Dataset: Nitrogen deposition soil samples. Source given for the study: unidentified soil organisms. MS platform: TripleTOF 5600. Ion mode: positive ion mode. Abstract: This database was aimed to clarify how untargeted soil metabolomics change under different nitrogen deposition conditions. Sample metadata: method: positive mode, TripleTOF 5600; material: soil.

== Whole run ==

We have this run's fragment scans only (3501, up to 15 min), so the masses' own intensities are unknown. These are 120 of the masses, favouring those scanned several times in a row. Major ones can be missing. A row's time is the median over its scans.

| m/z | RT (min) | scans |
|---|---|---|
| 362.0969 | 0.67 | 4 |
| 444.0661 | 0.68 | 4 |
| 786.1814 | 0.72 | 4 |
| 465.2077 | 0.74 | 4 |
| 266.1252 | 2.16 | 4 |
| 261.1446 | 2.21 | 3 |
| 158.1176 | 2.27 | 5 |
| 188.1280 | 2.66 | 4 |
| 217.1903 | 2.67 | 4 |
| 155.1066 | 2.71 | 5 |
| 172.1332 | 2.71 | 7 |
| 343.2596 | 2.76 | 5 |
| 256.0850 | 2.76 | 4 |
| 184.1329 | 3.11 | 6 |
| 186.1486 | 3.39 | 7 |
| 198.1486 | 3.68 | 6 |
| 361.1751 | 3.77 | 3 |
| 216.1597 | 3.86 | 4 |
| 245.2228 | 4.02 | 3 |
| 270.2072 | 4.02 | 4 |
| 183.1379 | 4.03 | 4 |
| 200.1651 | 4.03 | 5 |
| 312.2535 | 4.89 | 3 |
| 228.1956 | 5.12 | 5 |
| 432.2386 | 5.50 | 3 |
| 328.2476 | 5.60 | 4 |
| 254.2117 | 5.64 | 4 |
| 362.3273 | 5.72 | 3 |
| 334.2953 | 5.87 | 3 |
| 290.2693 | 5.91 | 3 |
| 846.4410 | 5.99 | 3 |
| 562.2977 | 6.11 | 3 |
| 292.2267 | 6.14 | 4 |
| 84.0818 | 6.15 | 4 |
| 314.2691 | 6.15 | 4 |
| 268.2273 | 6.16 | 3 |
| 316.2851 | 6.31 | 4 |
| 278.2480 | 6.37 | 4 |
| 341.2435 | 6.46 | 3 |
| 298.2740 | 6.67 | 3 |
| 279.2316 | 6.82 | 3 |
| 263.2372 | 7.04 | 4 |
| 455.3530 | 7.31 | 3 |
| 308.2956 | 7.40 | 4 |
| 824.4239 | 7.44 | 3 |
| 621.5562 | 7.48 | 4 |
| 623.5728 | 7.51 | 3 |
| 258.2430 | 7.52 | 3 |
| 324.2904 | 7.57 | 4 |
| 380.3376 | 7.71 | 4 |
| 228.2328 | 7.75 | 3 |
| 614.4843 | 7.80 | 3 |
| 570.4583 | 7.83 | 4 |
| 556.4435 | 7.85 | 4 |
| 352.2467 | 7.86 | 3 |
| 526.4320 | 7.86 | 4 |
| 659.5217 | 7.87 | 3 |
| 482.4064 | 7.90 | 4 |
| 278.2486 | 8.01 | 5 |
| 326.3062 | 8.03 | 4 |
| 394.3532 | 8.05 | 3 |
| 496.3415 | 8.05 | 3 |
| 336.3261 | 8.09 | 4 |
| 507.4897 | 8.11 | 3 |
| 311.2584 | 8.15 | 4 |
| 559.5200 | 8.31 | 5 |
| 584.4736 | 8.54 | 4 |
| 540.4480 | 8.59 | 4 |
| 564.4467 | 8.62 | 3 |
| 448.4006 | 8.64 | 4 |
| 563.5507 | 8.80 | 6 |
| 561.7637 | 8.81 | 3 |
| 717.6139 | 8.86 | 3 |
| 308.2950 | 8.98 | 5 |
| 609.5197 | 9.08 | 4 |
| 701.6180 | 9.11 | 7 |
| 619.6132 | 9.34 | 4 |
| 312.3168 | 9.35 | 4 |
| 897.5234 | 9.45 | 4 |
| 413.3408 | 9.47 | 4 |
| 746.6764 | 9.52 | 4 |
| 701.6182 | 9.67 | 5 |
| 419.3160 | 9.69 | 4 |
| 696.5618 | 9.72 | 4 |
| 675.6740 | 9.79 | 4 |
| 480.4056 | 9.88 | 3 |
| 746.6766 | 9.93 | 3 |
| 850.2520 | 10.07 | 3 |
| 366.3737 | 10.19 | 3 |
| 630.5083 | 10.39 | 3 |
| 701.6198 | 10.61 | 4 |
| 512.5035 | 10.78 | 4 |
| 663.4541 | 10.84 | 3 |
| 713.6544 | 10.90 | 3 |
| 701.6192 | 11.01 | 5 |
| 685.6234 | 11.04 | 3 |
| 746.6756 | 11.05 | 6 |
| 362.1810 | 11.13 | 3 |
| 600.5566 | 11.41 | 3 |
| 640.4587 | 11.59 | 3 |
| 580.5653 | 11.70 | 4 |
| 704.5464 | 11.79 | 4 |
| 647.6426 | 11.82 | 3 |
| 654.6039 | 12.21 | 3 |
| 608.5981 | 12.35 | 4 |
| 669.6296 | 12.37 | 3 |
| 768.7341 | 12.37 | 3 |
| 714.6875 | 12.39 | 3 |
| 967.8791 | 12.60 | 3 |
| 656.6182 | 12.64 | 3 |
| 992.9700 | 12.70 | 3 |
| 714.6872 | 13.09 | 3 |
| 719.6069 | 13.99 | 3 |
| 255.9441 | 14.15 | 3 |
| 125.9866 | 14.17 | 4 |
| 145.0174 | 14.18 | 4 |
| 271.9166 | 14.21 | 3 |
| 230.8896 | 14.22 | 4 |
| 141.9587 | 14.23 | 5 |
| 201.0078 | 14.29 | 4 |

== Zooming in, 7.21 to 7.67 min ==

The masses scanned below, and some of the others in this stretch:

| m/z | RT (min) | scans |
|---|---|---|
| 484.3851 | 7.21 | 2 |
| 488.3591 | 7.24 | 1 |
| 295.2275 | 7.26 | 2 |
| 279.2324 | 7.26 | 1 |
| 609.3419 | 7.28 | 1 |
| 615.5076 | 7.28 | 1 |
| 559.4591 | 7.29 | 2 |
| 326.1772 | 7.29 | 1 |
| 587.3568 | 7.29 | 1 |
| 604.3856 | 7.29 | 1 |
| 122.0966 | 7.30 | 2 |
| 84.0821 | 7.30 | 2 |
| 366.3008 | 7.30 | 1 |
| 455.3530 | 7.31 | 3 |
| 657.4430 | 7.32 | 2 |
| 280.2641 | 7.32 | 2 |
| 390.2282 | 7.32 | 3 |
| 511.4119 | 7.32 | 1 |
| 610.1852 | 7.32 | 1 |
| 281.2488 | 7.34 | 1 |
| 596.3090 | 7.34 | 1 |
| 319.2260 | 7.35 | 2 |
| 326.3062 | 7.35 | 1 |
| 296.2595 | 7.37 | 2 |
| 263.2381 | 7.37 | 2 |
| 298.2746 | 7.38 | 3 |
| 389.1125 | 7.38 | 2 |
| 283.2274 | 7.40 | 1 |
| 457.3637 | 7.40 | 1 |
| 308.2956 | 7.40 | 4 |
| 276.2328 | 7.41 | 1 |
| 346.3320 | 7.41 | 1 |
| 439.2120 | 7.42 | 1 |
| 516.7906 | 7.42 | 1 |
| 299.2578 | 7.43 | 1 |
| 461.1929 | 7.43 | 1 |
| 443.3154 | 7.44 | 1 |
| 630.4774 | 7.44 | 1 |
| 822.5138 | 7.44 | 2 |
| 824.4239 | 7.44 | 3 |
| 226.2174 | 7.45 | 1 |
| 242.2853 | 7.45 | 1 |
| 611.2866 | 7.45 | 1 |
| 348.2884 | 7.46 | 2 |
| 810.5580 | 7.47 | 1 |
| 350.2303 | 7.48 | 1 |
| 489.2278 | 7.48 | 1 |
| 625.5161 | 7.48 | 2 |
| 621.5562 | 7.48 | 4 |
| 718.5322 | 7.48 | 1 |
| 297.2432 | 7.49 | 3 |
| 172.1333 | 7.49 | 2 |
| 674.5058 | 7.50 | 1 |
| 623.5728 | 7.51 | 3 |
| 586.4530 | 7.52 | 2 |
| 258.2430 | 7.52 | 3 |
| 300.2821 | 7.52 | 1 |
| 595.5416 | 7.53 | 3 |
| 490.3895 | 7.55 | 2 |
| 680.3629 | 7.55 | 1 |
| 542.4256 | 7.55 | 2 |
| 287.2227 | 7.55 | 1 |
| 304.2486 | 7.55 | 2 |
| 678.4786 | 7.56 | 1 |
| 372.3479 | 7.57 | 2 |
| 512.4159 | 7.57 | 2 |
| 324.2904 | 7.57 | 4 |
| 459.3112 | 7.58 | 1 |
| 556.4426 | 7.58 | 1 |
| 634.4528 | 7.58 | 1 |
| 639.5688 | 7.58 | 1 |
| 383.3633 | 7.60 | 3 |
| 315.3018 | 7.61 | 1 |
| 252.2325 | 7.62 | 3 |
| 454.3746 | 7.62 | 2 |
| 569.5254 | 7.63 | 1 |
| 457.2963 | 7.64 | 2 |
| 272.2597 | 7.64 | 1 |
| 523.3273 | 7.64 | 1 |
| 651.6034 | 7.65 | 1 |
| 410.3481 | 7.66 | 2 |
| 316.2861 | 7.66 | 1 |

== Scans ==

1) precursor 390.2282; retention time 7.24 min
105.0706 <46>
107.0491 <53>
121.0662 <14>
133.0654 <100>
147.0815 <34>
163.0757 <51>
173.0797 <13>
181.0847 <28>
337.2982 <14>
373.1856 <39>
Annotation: Ion formula C22H32NO5+; adduct and structure open.
Peak formulas, by exact mass: 105.0706: C8H9+; 107.0491: C7H7O+; 133.0654: C9H9O+; 147.0815: C10H11O+; 163.0757: C10H11O2+

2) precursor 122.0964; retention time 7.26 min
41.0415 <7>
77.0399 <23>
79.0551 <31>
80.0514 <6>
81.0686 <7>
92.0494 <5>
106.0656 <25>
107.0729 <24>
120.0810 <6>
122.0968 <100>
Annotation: Likely formula C8H11N ([M+H]+, ion C8H12N+). Likely class: Pyridines and derivatives.
Chance of each structure for C8H11N [M+H]+: 2,4,6-Trimethylpyridine, Cc1cc(C)nc(C)c1, p=0.29; 2,3,6-trimethylpyridine, Cc1ccc(C)c(C)n1, p=0.06; not listed, p=0.65
Peak formulas, by exact mass: 79.0551: C6H7+; 92.0494: C6H6N+; 106.0656: C7H8N+; 107.0729: C7H9N+•; 122.0968: C8H12N+ precursor

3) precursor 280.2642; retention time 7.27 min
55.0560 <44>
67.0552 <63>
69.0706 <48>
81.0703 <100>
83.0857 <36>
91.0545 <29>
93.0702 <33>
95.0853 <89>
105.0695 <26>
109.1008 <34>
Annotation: Ion formula C18H34NO+; adduct and structure open. Likely class: Fatty Acyls.
Peak formulas, by exact mass: 67.0552: C5H7+; 69.0706: C5H9+; 81.0703: C6H9+; 83.0857: C6H11+; 91.0545: C7H7+; 93.0702: C7H9+; 95.0853: C7H11+; 105.0695: C8H9+; 109.1008: C8H13+

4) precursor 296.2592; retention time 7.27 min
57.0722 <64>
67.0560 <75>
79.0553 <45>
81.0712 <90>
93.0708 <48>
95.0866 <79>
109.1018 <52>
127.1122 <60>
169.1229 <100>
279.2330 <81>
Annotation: Ion formula C18H34NO2+; adduct and structure open.
Peak formulas, by exact mass: 79.0553: C6H7+; 93.0708: C7H9+; 95.0866: C7H11+; 109.1018: C8H13+; 127.1122: C8H15O+; 169.1229: C10H17O2+; 279.2330: C18H31O2+

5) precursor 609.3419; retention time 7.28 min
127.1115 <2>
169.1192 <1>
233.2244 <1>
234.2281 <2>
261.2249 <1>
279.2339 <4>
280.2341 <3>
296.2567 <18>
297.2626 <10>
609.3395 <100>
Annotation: Ion formula C34H50NaO8+; adduct and structure open. Another ion of the same compound would help confirm this.

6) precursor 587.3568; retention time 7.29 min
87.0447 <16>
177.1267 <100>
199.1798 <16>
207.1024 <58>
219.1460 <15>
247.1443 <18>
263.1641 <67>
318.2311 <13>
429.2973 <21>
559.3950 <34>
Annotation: [M+H]+ of C34H50O8; best candidate, uncertain: Cc1cc(CCC(=O)OCCOCCOCCOC(=O)CCc2cc(C)c(O)c(C(C)(C)C)c2)cc(C(C)(C)C)c1O. Likely class: Benzene and substituted derivatives.
Chance of each structure for C34H50O8 [M+H]+: Cc1cc(CCC(=O)OCCOCCOCCOC(=O)CCc2cc(C)c(O)c(C(C)(C)C)c2)cc(C(C)(C)C)c1O, p=0.52; not listed, p=0.48
Peak formulas, by exact mass: 87.0447: C4H7O2+; 177.1267: C12H17O+; 207.1024: C12H15O3+; 263.1641: C16H23O3+

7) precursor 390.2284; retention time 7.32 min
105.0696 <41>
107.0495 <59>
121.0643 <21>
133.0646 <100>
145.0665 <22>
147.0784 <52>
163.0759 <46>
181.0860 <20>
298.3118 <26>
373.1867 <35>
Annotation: Ion formula C22H32NO5+; adduct and structure open.
Peak formulas, by exact mass: 105.0696: C8H9+; 107.0495: C7H7O+; 121.0643: C8H9O+; 133.0646: C9H9O+; 163.0759: C10H11O2+; 181.0860: C10H13O3+

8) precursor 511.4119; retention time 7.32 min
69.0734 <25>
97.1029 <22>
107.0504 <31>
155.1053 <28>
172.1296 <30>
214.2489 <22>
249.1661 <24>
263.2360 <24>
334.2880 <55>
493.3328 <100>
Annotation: Small ions: 107.0504 C7H7O+. No confident formula. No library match.

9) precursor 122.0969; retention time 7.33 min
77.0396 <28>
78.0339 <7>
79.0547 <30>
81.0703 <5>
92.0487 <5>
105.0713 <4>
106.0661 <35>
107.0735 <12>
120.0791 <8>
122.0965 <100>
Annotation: Ion formula C8H12N+; adduct and structure open. Likely class: Pyridines and derivatives.
Peak formulas, by exact mass: 77.0396: C6H5+; 78.0339: C5H4N+; 79.0547: C6H7+; 81.0703: C6H9+; 92.0487: C6H6N+; 106.0661: C7H8N+; 107.0735: C7H9N+•; 122.0965: C8H12N+ precursor

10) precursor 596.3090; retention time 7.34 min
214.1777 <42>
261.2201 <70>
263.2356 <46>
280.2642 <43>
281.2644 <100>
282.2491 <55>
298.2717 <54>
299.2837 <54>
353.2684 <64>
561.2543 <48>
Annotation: No confident formula. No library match.

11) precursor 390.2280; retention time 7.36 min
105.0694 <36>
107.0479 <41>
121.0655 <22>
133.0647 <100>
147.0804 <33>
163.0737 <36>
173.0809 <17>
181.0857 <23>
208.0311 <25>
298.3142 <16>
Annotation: Tentative composition C22H32NO5+.
Peak formulas, by exact mass: 105.0694: C8H9+; 121.0655: C8H9O+; 133.0647: C9H9O+; 147.0804: C10H11O+; 173.0809: C8H13O4+; 181.0857: C10H13O3+

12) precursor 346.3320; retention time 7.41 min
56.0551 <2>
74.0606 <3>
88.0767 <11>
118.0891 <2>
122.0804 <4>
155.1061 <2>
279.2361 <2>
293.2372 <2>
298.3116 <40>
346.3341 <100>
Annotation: Ion formula C20H44NO3+; adduct and structure open. Likely class: Organonitrogen compounds.
Chance of each structure for C20H44NO3 [M]+: CCCCCCCCCCCCCCCC[N+](O)(CCO)CCO (in silico), p=0.18; not listed, p=0.82
Peak formulas, by exact mass: 74.0606: C3H8NO+; 88.0767: C4H10NO+; 122.0804: C4H12NO3+; 155.1061: C9H15O2+; 298.3116: C19H40NO+; 346.3341: C20H44NO3+ precursor

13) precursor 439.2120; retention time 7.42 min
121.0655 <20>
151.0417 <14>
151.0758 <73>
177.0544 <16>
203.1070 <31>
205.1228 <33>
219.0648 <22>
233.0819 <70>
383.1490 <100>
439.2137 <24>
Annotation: Likely formula C26H30O6 ([M+H]+, ion C26H31O6+).
Peak formulas, by exact mass: 121.0655: C8H9O+; 151.0758: C9H11O2+; 177.0544: C10H9O3+; 203.1070: C13H15O2+; 205.1228: C13H17O2+; 219.0648: C12H11O4+; 233.0819: C13H13O4+; 383.1490: C22H23O6+; 439.2137: C26H31O6+ precursor

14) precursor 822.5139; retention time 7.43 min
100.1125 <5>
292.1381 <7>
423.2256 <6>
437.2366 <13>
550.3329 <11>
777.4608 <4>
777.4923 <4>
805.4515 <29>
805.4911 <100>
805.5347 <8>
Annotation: Precursor loses NH3 to 805.4911. Small ions: 100.1125 C6H14N+. No confident formula. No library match.

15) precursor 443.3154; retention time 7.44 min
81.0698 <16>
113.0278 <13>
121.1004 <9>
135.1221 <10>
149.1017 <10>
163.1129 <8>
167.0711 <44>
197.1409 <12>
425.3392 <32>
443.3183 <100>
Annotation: Ion formula C28H43O4+; adduct and structure open.

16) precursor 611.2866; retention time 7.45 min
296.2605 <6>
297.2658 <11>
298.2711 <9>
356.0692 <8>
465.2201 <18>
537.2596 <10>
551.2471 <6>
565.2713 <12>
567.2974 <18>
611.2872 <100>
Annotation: Tentative composition C35H39N4O6+.

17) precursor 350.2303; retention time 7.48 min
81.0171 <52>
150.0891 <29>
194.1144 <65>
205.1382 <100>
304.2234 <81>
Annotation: Tentative composition C18H33NNaO4+.
Peak formulas, by exact mass: 150.0891: C7H13NNaO+; 194.1144: C9H17NNaO2+; 304.2234: C17H31NNaO2+

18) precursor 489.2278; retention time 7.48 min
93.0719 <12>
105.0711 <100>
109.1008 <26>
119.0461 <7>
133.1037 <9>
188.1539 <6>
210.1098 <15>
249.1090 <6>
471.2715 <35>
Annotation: Ion formula C30H33O6+; adduct and structure open. Another ion of the same compound would help confirm this.
Peak formulas, by exact mass: 105.0711: C8H9+; 109.1008: C8H13+

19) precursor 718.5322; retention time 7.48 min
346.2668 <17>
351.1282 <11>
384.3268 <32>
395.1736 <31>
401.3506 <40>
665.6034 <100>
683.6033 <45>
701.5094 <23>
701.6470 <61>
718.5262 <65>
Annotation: Precursor loses NH3 to 701.5094. No confident formula. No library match.

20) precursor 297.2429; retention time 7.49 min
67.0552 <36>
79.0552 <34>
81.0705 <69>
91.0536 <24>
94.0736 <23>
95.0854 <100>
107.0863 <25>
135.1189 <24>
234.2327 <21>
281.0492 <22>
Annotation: Ion formula C18H33O3+; adduct and structure open.
Peak formulas, by exact mass: 67.0552: C5H7+; 79.0552: C6H7+; 81.0705: C6H9+; 91.0536: C7H7+; 95.0854: C7H11+; 107.0863: C8H11+

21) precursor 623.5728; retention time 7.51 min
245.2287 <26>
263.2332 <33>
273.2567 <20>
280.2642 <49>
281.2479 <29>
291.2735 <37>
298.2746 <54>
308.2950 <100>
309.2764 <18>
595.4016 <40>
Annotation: No confident formula. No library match.

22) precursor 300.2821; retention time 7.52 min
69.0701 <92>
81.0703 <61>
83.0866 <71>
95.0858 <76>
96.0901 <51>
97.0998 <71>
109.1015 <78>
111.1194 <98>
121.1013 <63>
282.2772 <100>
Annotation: Small ions: 95.0858 C7H11+, 83.0866 C6H11+, 81.0703 C6H9+, 69.0701 C5H9+. No confident formula. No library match.

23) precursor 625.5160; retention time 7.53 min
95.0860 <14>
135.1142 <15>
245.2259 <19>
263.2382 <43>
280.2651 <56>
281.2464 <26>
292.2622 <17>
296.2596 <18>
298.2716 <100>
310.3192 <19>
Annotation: Tentative composition C36H69N2O6+.
Peak formulas, by exact mass: 95.0860: C7H11+; 245.2259: C18H29+; 263.2382: C18H31O+; 280.2651: C18H34NO+; 281.2464: C18H33O2+; 292.2622: C19H34NO+; 296.2596: C18H34NO2+

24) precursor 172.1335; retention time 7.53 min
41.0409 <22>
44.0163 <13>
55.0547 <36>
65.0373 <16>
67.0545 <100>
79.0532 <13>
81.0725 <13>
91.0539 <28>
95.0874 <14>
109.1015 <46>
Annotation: Tentative composition C9H18NO2+. The call may need more than this one scan.
Peak formulas, by exact mass: 55.0547: C4H7+; 67.0545: C5H7+; 79.0532: C6H7+; 91.0539: C7H7+; 109.1015: C8H13+

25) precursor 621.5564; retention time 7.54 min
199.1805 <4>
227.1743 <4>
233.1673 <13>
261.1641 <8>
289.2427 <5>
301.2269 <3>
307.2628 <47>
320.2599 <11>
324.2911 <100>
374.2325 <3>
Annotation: Tentative composition C38H73N2O4+.
Peak formulas, by exact mass: 227.1743: C12H23N2O2+; 261.1641: C20H21+; 307.2628: C20H35O2+; 320.2599: C20H34NO2+; 324.2911: C20H38NO2+

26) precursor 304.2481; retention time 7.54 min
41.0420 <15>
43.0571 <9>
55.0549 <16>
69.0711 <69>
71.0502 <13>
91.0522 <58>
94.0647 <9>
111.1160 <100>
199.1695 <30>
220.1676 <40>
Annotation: [M+NH4]+ of C16H30O4, probably 2,2,4-Trimethyl-1,3-pentadienol diisobutyrate, CC(C)C(=O)OCC(C)(C)C(OC(=O)C(C)C)C(C)C.
Chance of each structure for C16H30O4 [M+NH4]+: 2,2,4-Trimethyl-1,3-pentadienol diisobutyrate, CC(C)C(=O)OCC(C)(C)C(OC(=O)C(C)C)C(C)C, p=0.84; not listed, p=0.16
Peak formulas, by exact mass: 55.0549: C4H7+; 69.0711: C5H9+; 71.0502: C4H7O+ from *C(=O)C(C)C; 111.1160: C8H15+; 199.1695: C12H23O2+

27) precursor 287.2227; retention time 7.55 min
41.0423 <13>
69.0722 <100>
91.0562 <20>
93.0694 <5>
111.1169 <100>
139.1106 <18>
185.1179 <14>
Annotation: Comes out with scan 26, and the two masses fit one molecule, C16H30O4, as [M+NH4]+ there and [M+H]+ here. [M+H]+ of C16H30O4; best candidate, uncertain: 2,2,4-Trimethyl-1,3-pentadienol diisobutyrate, CC(C)C(=O)OCC(C)(C)C(OC(=O)C(C)C)C(C)C. Some main peaks are unassigned, so the spectrum may be mixed.

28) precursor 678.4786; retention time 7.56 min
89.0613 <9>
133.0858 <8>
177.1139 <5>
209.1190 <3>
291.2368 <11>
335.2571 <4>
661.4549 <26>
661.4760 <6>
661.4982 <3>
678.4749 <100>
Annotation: Tentative composition C35H68NO11+.
Peak formulas, by exact mass: 133.0858: C6H13O3+; 177.1139: C11H15NO+•; 209.1190: C12H17O3+; 335.2571: C21H35O3+; 661.4549: C35H65O11+; 678.4749: C35H68NO11+ precursor

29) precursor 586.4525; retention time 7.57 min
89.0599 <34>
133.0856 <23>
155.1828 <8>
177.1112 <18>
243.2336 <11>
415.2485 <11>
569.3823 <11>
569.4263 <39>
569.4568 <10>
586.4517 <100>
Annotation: Level 3: related to the [M+NH4]+ ion of Polidocanol, CCCCCCCCCCCCOCCOCCOCCOCCOCCOCCOCCOCCOCCO, with -CH2 (-14.0157 Da). Ion C29H64NO10+, neutral C29H60O10. Treat the relationship as a lead only.
Peak formulas, by exact mass: 89.0599: C4H9O2+; 133.0856: C6H13O3+; 177.1112: C8H17O4+; 243.2336: C15H31O2+; 569.4263: C29H61O10+; 586.4517: C29H64NO10+ precursor

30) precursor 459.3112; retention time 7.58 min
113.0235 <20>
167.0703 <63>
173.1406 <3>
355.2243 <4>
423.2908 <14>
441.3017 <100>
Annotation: Tentatively C=C1CCC2C(C)(CC(O)C=C(C)C)C(O)CCC2(C)C1Cc1c(OC)oc(C)c(C)c1=O or a related isomer (C28H42O5, [M+H]+).
Chance of each structure for C28H42O5 [M+H]+: C=C1CCC2C(C)(CC(O)C=C(C)C)C(O)CCC2(C)C1Cc1c(OC)oc(C)c(C)c1=O, p=0.08; candelalide C, C=C1CCC2C3(C)CCC(C(C)(C)O)OC3CCC2(C)C1Cc1c(OC)oc(C)c(C)c1=O, p=0.06; not listed, p=0.86
Peak formulas, by exact mass: 113.0235: C5H5O3+; 167.0703: C9H11O3+; 423.2908: C28H39O3+; 441.3017: C28H41O4+

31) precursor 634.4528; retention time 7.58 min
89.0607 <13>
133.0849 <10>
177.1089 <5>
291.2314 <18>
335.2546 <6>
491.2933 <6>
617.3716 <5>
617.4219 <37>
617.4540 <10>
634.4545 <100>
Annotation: Ion formula C33H64NO10+; adduct and structure open. A better scan would help confirm this.

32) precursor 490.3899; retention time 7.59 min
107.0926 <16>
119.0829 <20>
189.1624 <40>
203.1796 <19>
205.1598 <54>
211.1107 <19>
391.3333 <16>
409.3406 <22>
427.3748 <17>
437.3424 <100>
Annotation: Ion formula C30H52NO4+; adduct and structure open.
Chance of each structure for C30H48O4 [M+NH4]+: Corosolic acid, CC1CCC2(C(=O)O)CCC3(C)C(=CCC4C5(C)CC(O)C(O)C(C)(C)C5CCC43C)C2C1C, p=0.26; Trichomycin b, C=C1CCC2C(C)(C)C(O)CCC2(C)C1CC1CCC(=C)C(CCC(C)=CCO)C1(C)C(=O)O, p=0.06; CC12CCC3(COC1O)C(O)CC1(C)C(=CCC4C5(C)CCC(O)C(C)(C)C5CCC41C)C3C2, p=0.04; not listed, p=0.64
Peak formulas, by exact mass: 203.1796: C15H23+; 205.1598: C14H21O+; 211.1107: C15H15O+; 437.3424: C30H45O2+

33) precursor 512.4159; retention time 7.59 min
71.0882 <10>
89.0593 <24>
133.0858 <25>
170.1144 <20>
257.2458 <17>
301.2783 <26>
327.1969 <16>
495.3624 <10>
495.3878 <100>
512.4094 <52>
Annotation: Precursor loses NH3 to 495.3878. Small ions: 89.0593 C4H9O2+. No confident formula. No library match.

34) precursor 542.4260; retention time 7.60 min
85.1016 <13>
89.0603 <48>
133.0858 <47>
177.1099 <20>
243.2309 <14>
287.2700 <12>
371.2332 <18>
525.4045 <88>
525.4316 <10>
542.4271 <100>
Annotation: Tentative composition C27H60NO9+. The call may need more than this one scan.

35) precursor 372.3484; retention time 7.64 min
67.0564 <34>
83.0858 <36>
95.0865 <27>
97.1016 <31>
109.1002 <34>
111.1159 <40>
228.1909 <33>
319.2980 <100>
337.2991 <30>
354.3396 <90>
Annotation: Ion formula C22H46NO3+; adduct and structure open.
Peak formulas, by exact mass: 83.0858: C6H11+; 95.0865: C7H11+; 97.1016: C7H13+; 109.1002: C8H13+; 111.1159: C8H15+; 319.2980: C22H39O+; 354.3396: C22H44NO2+

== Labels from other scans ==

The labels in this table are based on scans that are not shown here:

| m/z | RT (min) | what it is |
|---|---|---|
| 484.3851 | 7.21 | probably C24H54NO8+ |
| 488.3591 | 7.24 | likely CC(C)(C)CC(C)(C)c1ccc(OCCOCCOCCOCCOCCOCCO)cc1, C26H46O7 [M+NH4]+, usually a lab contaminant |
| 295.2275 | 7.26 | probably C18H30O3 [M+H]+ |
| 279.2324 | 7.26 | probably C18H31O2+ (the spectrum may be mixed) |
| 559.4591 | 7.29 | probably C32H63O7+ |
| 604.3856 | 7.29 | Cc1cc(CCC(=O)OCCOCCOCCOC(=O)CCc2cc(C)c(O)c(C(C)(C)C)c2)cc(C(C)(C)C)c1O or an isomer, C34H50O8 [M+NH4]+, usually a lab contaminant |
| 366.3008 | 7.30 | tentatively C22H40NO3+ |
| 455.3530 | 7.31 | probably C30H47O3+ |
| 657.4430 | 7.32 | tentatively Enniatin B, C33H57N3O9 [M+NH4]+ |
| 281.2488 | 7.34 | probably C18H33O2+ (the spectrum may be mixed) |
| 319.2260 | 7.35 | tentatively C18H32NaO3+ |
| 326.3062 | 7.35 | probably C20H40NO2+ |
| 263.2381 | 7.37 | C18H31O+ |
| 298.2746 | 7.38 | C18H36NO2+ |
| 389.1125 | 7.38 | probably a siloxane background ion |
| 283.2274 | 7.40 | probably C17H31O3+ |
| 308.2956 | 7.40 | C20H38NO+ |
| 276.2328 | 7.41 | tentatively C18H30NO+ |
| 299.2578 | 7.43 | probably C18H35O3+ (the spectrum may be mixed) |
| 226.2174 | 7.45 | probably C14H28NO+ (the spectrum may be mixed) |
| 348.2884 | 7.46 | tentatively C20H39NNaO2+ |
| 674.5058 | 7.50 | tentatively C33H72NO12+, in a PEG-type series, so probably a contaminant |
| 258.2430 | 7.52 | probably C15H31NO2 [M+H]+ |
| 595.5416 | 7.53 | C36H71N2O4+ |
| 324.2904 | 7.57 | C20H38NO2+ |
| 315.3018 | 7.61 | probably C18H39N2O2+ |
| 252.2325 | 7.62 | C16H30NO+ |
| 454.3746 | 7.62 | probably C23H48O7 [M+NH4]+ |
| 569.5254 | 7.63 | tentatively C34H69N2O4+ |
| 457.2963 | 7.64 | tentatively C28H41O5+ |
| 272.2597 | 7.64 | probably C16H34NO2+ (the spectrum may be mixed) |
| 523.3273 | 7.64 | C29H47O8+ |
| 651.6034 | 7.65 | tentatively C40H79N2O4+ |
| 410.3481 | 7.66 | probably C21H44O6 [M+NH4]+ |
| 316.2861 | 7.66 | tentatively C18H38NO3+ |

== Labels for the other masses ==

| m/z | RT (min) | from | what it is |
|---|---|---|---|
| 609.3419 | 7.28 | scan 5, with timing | probably [M+Na]+ of the molecule that gives 604.3856 (C34H50O8), usually a lab contaminant |
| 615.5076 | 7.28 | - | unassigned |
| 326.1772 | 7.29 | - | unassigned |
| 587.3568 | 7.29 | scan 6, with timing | probably [M+H]+ of the molecule that gives 604.3856 (C34H50O8), usually a lab contaminant |
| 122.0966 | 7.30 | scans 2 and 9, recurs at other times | probably C8H11N [M+H]+ (perhaps background, or a peak's tail) |
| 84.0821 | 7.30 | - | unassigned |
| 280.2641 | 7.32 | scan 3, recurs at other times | C18H34NO+ (perhaps background, or a peak's tail) |
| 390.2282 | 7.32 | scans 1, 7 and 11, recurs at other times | C22H32NO5+ (perhaps background, or a peak's tail) |
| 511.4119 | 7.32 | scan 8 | unassigned |
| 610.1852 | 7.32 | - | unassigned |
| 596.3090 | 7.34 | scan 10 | unassigned |
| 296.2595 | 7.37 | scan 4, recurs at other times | C18H34NO2+ (perhaps background, or a peak's tail) |
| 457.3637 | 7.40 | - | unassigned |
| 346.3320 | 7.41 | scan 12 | C20H44NO3+ |
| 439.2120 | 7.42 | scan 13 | probably C26H30O6 [M+H]+ |
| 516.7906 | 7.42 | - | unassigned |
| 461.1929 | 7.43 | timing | probably [M+Na]+ of the molecule that gives 439.2120 (C26H30O6) |
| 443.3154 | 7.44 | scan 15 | probably C28H43O4+ |
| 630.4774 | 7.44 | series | probably an ethoxylated polymer, in a series with steps of C2H4O |
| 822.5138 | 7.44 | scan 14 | unassigned |
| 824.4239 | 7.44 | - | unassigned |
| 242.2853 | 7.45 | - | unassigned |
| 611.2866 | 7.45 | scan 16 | tentatively C35H39N4O6+ |
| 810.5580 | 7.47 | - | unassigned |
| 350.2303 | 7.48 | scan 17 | tentatively C18H33NNaO4+ |
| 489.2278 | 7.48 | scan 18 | probably C30H33O6+ |
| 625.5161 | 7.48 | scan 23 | tentatively C36H69N2O6+ |
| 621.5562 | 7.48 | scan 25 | tentatively C38H73N2O4+ |
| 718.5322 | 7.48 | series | probably an ethoxylated polymer, in a series with steps of C2H4O |
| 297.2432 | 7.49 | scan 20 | C18H33O3+ |
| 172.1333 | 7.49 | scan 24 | tentatively C9H18NO2+ |
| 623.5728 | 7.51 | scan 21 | unassigned |
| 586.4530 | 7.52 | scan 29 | probably C29H60O10 [M+NH4]+, in a PEG-type series, so probably a contaminant |
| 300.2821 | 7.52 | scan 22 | unassigned |
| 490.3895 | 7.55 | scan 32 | C30H52NO4+ |
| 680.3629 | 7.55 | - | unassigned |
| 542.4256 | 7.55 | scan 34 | tentatively C27H60NO9+, in a PEG-type series, so probably a contaminant |
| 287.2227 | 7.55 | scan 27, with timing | probably [M+H]+ of the molecule that gives 304.2486 (C16H30O4), usually a lab contaminant |
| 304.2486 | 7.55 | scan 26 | likely 2,2,4-Trimethyl-1,3-pentadienol diisobutyrate, C16H30O4 [M+NH4]+, usually a lab contaminant |
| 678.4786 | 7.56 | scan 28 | tentatively C35H68NO11+ |
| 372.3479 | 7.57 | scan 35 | C22H46NO3+ |
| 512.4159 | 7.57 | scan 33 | unassigned |
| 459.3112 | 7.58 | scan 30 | tentatively C=C1CCC2C(C)(CC(O)C=C(C)C)C(O)CCC2(C)C1Cc1c(OC)oc(C)c(C)c1=O or an isomer, C28H42O5 [M+H]+ |
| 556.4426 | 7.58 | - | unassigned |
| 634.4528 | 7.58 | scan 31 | probably C33H64NO10+ |
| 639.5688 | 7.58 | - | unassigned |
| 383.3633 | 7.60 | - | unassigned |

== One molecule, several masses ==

- At 7.29 min, 3 masses probably come from one molecule, Cc1cc(CCC(=O)OCCOCCOCCOC(=O)CCc2cc(C)c(O)c(C(C)(C)C)c2)cc(C(C)(C)C)c1O or an isomer (C34H50O8), usually a lab contaminant: 604.3856 [M+NH4]+, 587.3568 [M+H]+ and 609.3419 [M+Na]+.
- At 7.42 min, 2 masses probably come from one molecule, C26H30O6: 439.2120 [M+H]+ and 461.1929 [M+Na]+.
- At 7.55 min, 2 masses probably come from one molecule, likely 2,2,4-Trimethyl-1,3-pentadienol diisobutyrate (C16H30O4), usually a lab contaminant: 304.2486 [M+NH4]+ and 287.2227 [M+H]+.